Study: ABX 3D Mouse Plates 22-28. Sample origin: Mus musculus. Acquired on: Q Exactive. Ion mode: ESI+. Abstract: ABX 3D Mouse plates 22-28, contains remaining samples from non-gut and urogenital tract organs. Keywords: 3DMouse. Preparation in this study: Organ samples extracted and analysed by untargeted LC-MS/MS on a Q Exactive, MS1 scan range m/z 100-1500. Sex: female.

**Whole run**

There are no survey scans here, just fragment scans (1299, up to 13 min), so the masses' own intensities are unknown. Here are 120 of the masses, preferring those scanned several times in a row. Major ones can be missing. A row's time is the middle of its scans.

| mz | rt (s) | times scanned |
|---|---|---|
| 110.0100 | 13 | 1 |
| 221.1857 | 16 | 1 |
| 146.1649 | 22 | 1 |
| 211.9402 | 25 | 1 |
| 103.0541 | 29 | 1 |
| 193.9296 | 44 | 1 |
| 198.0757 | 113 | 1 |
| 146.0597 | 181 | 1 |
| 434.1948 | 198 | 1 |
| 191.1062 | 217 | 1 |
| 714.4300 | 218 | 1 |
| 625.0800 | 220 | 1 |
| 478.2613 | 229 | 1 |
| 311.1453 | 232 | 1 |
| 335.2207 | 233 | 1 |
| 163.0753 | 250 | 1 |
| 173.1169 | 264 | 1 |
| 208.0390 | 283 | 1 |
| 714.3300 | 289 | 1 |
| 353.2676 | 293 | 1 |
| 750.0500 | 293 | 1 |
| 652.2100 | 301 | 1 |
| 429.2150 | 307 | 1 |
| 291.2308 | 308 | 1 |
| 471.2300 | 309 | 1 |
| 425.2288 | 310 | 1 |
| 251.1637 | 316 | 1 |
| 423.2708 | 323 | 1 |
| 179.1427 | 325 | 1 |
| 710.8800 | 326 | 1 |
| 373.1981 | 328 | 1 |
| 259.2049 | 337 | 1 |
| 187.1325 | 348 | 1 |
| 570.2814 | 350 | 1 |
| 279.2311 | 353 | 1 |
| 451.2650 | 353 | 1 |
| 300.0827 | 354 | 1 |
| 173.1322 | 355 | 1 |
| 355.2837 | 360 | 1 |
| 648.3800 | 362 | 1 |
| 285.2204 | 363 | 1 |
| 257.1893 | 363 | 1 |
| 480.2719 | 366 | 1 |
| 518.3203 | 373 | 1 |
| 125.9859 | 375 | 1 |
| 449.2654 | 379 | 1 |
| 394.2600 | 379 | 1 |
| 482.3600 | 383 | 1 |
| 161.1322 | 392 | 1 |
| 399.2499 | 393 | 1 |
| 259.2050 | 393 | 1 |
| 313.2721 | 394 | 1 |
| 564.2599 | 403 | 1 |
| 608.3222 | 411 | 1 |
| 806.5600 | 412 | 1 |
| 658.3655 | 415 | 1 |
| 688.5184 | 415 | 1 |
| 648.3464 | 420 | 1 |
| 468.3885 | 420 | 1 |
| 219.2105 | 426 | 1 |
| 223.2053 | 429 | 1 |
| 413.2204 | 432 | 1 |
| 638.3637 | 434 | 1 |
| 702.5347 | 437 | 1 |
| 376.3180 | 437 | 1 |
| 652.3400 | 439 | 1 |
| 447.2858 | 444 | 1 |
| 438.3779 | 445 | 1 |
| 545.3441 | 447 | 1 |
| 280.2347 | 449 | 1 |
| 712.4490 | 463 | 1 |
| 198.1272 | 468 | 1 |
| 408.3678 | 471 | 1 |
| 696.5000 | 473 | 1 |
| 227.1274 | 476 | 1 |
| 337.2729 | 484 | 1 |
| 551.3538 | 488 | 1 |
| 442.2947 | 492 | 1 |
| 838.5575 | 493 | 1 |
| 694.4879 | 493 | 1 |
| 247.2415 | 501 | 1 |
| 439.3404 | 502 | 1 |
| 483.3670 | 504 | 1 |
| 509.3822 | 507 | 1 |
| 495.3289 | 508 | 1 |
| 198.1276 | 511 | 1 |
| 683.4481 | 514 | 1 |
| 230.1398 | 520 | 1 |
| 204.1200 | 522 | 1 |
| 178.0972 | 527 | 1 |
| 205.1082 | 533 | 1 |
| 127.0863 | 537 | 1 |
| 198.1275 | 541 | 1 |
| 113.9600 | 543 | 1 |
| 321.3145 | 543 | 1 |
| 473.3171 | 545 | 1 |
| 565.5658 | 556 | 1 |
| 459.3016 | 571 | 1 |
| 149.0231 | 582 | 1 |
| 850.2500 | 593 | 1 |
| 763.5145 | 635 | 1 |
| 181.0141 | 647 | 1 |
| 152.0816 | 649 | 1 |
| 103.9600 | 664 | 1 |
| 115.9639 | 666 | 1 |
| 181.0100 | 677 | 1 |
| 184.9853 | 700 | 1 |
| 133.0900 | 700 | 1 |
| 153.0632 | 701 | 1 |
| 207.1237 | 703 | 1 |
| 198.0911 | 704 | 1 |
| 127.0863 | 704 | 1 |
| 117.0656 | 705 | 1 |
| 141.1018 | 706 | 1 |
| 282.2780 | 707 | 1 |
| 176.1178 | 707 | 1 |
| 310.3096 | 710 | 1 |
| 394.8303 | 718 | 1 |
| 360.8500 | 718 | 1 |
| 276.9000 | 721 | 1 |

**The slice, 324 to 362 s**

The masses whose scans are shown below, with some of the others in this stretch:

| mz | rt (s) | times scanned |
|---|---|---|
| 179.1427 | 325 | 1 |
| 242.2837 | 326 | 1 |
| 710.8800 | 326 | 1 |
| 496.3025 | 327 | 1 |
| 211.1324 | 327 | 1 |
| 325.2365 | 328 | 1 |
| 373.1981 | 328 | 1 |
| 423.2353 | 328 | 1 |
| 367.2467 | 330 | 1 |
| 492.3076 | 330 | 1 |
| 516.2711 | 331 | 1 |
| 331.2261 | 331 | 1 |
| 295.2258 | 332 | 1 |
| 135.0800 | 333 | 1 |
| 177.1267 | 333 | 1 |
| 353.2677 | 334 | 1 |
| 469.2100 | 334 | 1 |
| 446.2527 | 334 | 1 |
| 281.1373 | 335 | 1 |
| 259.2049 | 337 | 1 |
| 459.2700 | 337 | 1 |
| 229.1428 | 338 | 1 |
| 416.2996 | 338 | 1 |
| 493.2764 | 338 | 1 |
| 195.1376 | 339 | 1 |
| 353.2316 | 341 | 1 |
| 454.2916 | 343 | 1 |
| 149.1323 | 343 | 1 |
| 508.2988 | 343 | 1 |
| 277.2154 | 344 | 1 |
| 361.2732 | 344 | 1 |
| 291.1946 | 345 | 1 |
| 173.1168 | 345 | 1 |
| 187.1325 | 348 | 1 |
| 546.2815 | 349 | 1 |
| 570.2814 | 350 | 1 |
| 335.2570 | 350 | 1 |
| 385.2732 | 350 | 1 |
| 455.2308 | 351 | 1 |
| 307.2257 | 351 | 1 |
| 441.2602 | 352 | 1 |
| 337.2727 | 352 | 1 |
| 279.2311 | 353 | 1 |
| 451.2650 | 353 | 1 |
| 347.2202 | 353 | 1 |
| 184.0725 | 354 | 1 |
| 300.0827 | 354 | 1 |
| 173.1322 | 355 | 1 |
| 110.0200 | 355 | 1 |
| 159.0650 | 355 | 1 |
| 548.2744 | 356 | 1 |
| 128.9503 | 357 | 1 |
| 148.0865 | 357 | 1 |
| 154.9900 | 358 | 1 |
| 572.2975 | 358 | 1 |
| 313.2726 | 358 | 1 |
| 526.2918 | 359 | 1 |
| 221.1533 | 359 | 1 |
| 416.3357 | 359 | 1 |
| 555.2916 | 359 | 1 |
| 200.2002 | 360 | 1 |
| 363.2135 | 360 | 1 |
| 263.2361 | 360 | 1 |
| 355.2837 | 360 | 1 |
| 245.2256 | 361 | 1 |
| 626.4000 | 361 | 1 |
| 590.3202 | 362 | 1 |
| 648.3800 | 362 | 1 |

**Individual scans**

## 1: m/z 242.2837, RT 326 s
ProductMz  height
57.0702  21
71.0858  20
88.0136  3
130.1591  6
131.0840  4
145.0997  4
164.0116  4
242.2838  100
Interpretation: Assigned product ions: 130.1591 C8H20N+, 71.0858 C5H11+, 57.0702 C4H9+. Composition C16H36N+; not identified further. (p = 1.00)

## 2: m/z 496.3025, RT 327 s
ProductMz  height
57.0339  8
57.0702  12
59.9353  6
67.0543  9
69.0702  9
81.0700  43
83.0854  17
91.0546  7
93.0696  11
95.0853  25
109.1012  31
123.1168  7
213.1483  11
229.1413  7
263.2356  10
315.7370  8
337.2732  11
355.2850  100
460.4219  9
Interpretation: Assigned product ions: 355.2850 C21H39O4+, 109.1012 C8H13+, 95.0853 C7H11+, 81.0700 C6H9+. Composition C23H47NO8P+; not identified further. (p = 1.00)

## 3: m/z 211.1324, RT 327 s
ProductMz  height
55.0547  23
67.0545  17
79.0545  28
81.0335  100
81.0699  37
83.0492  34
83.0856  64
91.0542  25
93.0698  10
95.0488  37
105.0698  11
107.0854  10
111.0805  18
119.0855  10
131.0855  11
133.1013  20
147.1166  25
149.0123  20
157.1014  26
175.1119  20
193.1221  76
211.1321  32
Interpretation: Assigned product ions: 193.1221 C12H17O2+, 95.0488 C6H7O+, 83.0856 C6H11+, 83.0492 C5H7O+, 81.0699 C6H9+, 81.0335 C5H5O+. Composition C12H19O3+; not identified further. (p = 1.00)

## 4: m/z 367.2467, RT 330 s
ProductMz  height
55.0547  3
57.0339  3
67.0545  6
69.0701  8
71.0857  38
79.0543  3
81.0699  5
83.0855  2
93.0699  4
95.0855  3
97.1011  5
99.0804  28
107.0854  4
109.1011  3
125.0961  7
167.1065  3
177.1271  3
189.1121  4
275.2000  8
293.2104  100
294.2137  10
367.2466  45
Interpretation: Composition C21H35O5+; not identified further. (p = 0.96)

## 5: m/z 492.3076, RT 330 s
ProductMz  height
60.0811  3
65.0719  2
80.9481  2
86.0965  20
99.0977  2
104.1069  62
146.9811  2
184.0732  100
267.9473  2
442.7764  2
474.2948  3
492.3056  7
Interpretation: Peaks explained: 184.0732 C5H15NO4P+, 104.1069 C5H14NO+, 86.0965 C5H12N+. [M+H]+ of LPC 16:2, C24H46NO7P (rule-based lipid annotation).

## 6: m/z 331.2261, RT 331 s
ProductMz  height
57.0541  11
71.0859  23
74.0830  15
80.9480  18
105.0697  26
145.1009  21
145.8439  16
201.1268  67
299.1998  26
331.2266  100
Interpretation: Fragment formulas: 299.1998 C20H27O2+, 201.1268 C14H17O+, 105.0697 C8H9+. Composition C21H31O3+; not identified further. (p = 0.98).
Possible structures for C21H30O3 [M+H]+ (probability):
11% Abiesadine n, COC(C)(C)c1ccc2c(c1)CCC1C(C)(C(=O)O)CCCC21C
7% COC(=O)Cc1cc(CCCC2CC2)cc(CCCC2CC2)c1O
6% COCC12C(=CCC3C4CCC(=O)C4(C)CCC31)CC(=O)CC2C
76% not listed

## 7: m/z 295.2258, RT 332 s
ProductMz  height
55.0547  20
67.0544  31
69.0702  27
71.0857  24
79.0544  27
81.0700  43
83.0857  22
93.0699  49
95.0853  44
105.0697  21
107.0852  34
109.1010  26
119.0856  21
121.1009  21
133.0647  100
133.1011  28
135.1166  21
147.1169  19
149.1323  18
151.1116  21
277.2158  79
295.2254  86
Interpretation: Fragments: 277.2158 C18H29O2+, 133.0647 C9H9O+, 107.0852 C8H11+, 95.0853 C7H11+, 93.0699 C7H9+, 81.0700 C6H9+. Composition C18H31O3+; not identified further. (p = 1.00)

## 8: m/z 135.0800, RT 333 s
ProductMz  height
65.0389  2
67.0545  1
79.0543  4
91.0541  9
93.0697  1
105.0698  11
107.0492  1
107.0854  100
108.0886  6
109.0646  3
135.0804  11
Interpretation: Fragments: 107.0854 C8H11+, 105.0698 C8H9+. Composition C9H11O+; not identified further. (p = 1.00)

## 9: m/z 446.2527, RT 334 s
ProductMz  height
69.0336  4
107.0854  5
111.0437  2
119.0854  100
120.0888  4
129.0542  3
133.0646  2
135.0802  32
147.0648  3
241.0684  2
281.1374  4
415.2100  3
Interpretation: Assigned product ions: 135.0802 C9H11O+, 119.0854 C9H11+. Composition C25H36NO6+; not identified further. (p = 1.00)

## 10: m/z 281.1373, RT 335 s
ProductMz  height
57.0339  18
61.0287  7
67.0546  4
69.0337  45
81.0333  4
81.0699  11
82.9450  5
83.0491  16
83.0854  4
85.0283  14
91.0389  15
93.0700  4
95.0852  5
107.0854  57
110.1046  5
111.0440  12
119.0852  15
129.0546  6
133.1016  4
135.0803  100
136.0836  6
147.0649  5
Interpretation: Fragments: 135.0803 C9H11O+, 107.0854 C8H11+, 69.0337 C4H5O+, 57.0339 C3H5O+. Composition C15H21O5+; not identified further. (p = 1.00).
Possible structures for C15H22O6 [M+H-H2O]+ (probability):
27% Cc1ccc(C2OC(CO)C(O)C(C(O)CO)O2)cc1C
9% Cc1ccc(C2OCC(O)C(C(O)C(O)CO)O2)cc1C
7% Cc1ccc(C2OCC(O)C(C(O)C(O)CO)O2)c(C)c1
57% not listed

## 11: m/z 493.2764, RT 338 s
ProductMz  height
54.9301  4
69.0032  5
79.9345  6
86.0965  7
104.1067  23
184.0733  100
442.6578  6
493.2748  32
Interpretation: By mass alone: 104.1067 C5H14NO+, 86.0965 C5H12N+. Often a marker: 104.1067 (choline); isomers are possible.

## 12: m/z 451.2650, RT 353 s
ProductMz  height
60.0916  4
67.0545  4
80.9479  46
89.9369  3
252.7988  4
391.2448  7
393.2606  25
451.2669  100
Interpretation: Mass differences fit C2H4O2 to 391.2448. By mass alone: 67.0545 C5H7+.

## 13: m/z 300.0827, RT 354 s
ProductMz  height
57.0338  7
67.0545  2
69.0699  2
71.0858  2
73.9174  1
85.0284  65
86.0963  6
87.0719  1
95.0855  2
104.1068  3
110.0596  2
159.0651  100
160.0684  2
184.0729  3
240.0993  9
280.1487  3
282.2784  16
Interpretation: Mass differences fit C2H8NO4P to 159.0651. By mass alone: 159.0651 C7H11O4+, 86.0963 C5H12N+, 85.0284 C4H5O2+, 57.0338 C3H5O+. Formula candidates: C9H19NO8P+ 0.17; C11H14N3O7+ 0.10.

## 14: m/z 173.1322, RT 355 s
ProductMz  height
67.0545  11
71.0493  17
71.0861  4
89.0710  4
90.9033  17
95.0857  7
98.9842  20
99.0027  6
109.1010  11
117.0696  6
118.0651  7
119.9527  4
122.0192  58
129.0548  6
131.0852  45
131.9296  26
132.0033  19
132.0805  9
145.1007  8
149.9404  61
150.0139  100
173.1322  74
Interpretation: Mass differences fit C3H6 to 131.0852. Assigned ions: 131.0852 C10H11+, 109.1010 C8H13+, 67.0545 C5H7+. Best ion formula, uncertain: C13H17+. Some main peaks are unassigned, so the spectrum may be mixed.

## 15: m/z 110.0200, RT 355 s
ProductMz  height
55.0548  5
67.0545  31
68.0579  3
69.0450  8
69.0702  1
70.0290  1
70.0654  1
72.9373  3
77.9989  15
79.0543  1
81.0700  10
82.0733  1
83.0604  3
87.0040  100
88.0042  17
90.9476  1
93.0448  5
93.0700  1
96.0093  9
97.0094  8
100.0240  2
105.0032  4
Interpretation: Reads as inorganic or metal-containing ion. This scan alone may not settle the call. (p = 0.89)

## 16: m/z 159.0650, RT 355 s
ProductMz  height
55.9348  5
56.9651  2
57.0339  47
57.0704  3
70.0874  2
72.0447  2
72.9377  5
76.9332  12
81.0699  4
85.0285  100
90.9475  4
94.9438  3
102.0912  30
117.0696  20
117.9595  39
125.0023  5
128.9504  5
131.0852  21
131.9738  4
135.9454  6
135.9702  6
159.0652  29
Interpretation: Best ion formula, uncertain: C7H11O4+. (p = 0.87)

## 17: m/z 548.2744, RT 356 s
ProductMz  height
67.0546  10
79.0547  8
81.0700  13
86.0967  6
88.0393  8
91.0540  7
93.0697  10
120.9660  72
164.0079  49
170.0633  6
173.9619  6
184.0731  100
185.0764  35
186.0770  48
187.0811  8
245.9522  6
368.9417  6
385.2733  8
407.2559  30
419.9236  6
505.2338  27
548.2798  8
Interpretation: Mass differences fit C2H8NO4P to 407.2559. Assigned product ions: 505.2338 C25H39NaO7P+, 164.0079 C2H8NNaO4P+, 81.0700 C6H9+. Best ion formula, uncertain: C27H44NNaO7P+. (p = 0.64)

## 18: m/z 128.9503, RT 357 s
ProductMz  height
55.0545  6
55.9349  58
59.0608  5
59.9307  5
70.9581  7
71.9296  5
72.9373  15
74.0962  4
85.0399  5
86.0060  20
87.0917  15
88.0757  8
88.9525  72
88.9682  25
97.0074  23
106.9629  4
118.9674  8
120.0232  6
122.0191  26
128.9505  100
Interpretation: Reads as inorganic or metal-containing ion. (p = 0.80)

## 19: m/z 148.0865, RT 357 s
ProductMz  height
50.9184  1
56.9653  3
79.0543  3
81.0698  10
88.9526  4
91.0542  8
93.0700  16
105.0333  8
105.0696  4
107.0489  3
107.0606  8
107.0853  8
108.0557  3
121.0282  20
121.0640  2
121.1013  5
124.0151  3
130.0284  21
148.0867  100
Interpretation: Assigned product ions: 108.0557 C5H6N3+, 107.0606 C6H7N2+, 93.0700 C7H9+, 91.0542 C7H7+, 81.0698 C6H9+, 79.0543 C6H7+. Composition C8H10N3+; not identified further.

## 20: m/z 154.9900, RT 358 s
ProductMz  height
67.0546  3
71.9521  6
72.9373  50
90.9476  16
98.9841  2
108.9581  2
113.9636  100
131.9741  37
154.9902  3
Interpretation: Reads as inorganic or metal-containing ion. (p = 0.80)

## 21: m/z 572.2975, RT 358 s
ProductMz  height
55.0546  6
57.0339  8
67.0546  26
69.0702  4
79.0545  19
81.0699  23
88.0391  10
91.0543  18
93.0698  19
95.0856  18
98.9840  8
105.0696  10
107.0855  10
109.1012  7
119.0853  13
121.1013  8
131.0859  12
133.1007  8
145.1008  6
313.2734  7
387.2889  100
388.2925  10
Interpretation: Peaks explained: 387.2889 C25H39O3+, 81.0699 C6H9+, 67.0546 C5H7+. A weak lead: LPS 22:5, C28H46NO9P, [M+H]+. (p = 0.54)

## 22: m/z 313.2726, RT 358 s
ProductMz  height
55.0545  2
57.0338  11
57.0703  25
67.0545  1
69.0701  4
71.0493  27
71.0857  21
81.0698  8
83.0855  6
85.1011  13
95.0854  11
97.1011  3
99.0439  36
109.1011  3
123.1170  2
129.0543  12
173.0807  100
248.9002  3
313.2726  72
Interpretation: Assigned ions: 99.0439 C5H7O2+, 71.0493 C4H7O+. Best ion formula, uncertain: C19H37O3+. (p = 0.53)

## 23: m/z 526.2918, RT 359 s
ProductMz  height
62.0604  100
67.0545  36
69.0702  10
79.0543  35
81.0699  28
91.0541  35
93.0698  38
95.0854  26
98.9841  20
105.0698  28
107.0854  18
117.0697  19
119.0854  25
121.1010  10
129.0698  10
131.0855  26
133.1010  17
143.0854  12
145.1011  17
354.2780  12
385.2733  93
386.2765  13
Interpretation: Fragment formulas: 385.2733 C25H37O3+, 93.0698 C7H9+, 62.0604 C2H8NO+. Fragments are those of a lysophosphatidylethanolamine. Mass fits LPE 22:6, C27H44NO7P, as [M+H]+.

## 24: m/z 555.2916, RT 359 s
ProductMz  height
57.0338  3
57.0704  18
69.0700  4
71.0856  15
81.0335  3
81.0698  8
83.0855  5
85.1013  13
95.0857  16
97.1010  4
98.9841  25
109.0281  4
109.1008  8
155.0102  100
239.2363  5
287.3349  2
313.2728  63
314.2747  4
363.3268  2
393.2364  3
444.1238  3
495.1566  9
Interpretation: Peaks explained: 313.2728 C19H37O3+, 155.0102 C3H8O5P+, 98.9841 H4O4P+. Probably LPI 16:0, C25H49O12P, as [M+H-H2O]+. (p = 0.81)

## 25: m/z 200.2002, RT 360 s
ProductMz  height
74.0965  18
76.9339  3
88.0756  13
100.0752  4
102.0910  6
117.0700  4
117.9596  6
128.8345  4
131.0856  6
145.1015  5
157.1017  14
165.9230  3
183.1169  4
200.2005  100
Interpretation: Fragment formulas: 102.0910 C5H12NO+, 100.0752 C5H10NO+, 88.0756 C4H10NO+, 74.0965 C4H12N+. Likely formula C12H25NO ([M+H]+, ion C12H26NO+).

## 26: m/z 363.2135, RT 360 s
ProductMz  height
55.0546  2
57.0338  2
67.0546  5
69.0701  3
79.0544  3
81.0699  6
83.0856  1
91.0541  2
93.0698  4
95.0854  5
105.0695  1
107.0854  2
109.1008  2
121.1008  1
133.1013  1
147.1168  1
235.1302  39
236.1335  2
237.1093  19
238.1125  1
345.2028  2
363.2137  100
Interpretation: Assigned ions: 237.1093 C11H18NaO4+, 235.1302 C12H20NaO3+, 81.0699 C6H9+. Likely formula C19H32O5 ([M+Na]+, ion C19H32NaO5+). (p = 0.96)

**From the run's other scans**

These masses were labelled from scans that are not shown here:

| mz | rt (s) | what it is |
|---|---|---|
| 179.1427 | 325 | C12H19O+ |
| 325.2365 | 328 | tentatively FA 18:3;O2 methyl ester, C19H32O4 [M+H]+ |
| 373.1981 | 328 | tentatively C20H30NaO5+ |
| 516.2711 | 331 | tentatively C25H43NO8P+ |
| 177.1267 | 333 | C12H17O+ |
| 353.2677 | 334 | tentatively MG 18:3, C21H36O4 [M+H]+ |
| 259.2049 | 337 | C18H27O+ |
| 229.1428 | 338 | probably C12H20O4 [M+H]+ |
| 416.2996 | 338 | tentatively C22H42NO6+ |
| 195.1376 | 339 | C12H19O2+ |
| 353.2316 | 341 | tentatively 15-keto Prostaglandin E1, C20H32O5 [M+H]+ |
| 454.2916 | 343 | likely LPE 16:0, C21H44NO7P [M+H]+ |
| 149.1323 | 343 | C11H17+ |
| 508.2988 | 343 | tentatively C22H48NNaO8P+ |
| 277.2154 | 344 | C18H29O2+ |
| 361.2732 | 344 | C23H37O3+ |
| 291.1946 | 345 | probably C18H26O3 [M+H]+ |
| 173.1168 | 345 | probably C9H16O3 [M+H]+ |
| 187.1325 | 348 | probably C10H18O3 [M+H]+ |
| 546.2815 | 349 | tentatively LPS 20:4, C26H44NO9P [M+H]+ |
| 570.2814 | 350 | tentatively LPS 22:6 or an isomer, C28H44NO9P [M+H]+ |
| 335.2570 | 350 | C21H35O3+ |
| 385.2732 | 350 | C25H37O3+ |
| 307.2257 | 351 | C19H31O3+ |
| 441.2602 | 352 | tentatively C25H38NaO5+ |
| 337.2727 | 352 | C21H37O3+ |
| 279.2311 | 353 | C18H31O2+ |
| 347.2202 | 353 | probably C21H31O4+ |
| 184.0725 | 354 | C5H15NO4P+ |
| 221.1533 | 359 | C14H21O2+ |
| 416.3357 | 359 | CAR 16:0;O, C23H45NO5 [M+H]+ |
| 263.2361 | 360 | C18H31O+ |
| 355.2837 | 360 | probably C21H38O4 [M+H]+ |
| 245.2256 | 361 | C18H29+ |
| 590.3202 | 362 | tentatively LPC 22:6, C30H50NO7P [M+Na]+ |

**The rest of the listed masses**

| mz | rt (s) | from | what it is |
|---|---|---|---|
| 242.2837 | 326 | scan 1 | C16H36N+ |
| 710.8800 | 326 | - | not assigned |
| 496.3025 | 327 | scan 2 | C23H47NO8P+ |
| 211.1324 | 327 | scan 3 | C12H19O3+ |
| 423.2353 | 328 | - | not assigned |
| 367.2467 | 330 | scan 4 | C21H35O5+ |
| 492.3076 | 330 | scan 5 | LPC 16:2, C24H46NO7P [M+H]+ |
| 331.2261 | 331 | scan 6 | C21H31O3+ |
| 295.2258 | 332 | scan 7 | C18H31O3+ |
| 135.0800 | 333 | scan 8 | C9H11O+ |
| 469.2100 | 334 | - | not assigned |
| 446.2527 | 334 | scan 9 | C25H36NO6+ |
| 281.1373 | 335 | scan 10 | C15H21O5+ |
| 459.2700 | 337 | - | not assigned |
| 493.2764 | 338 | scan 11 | not assigned |
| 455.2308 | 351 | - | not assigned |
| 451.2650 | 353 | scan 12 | not assigned |
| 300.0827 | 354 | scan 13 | not assigned |
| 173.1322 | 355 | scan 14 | tentatively C13H17+ (the spectrum may be mixed) |
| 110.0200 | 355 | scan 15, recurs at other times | probably an inorganic or metal-containing ion (perhaps background, or a peak's tail) |
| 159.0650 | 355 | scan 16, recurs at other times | tentatively C7H11O4+ (perhaps background, or a peak's tail) |
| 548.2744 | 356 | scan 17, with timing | probably [M+Na]+ of the molecule that gives 526.2918 (LPE 22:6) |
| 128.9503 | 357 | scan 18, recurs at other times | probably an inorganic or metal-containing ion (perhaps background, or a peak's tail) |
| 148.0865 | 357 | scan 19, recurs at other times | probably C8H10N3+ (perhaps background, or a peak's tail) |
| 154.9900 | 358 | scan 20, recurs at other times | probably an inorganic or metal-containing ion (perhaps background, or a peak's tail) |
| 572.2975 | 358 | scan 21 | tentatively LPS 22:5, C28H46NO9P [M+H]+ |
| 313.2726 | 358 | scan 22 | tentatively C19H37O3+ |
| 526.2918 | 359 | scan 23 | LPE 22:6, C27H44NO7P [M+H]+ |
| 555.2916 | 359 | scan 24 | likely LPI 16:0, C25H49O12P [M+H-H2O]+ |
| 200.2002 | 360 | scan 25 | probably C12H25NO [M+H]+ |
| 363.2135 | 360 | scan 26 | probably C19H32O5 [M+Na]+ |
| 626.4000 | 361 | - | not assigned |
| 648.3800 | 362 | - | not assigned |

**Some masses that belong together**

- At 359 s, 2 masses probably come from one molecule, LPE 22:6 (C27H44NO7P): 526.2918 [M+H]+ and 548.2744 [M+Na]+.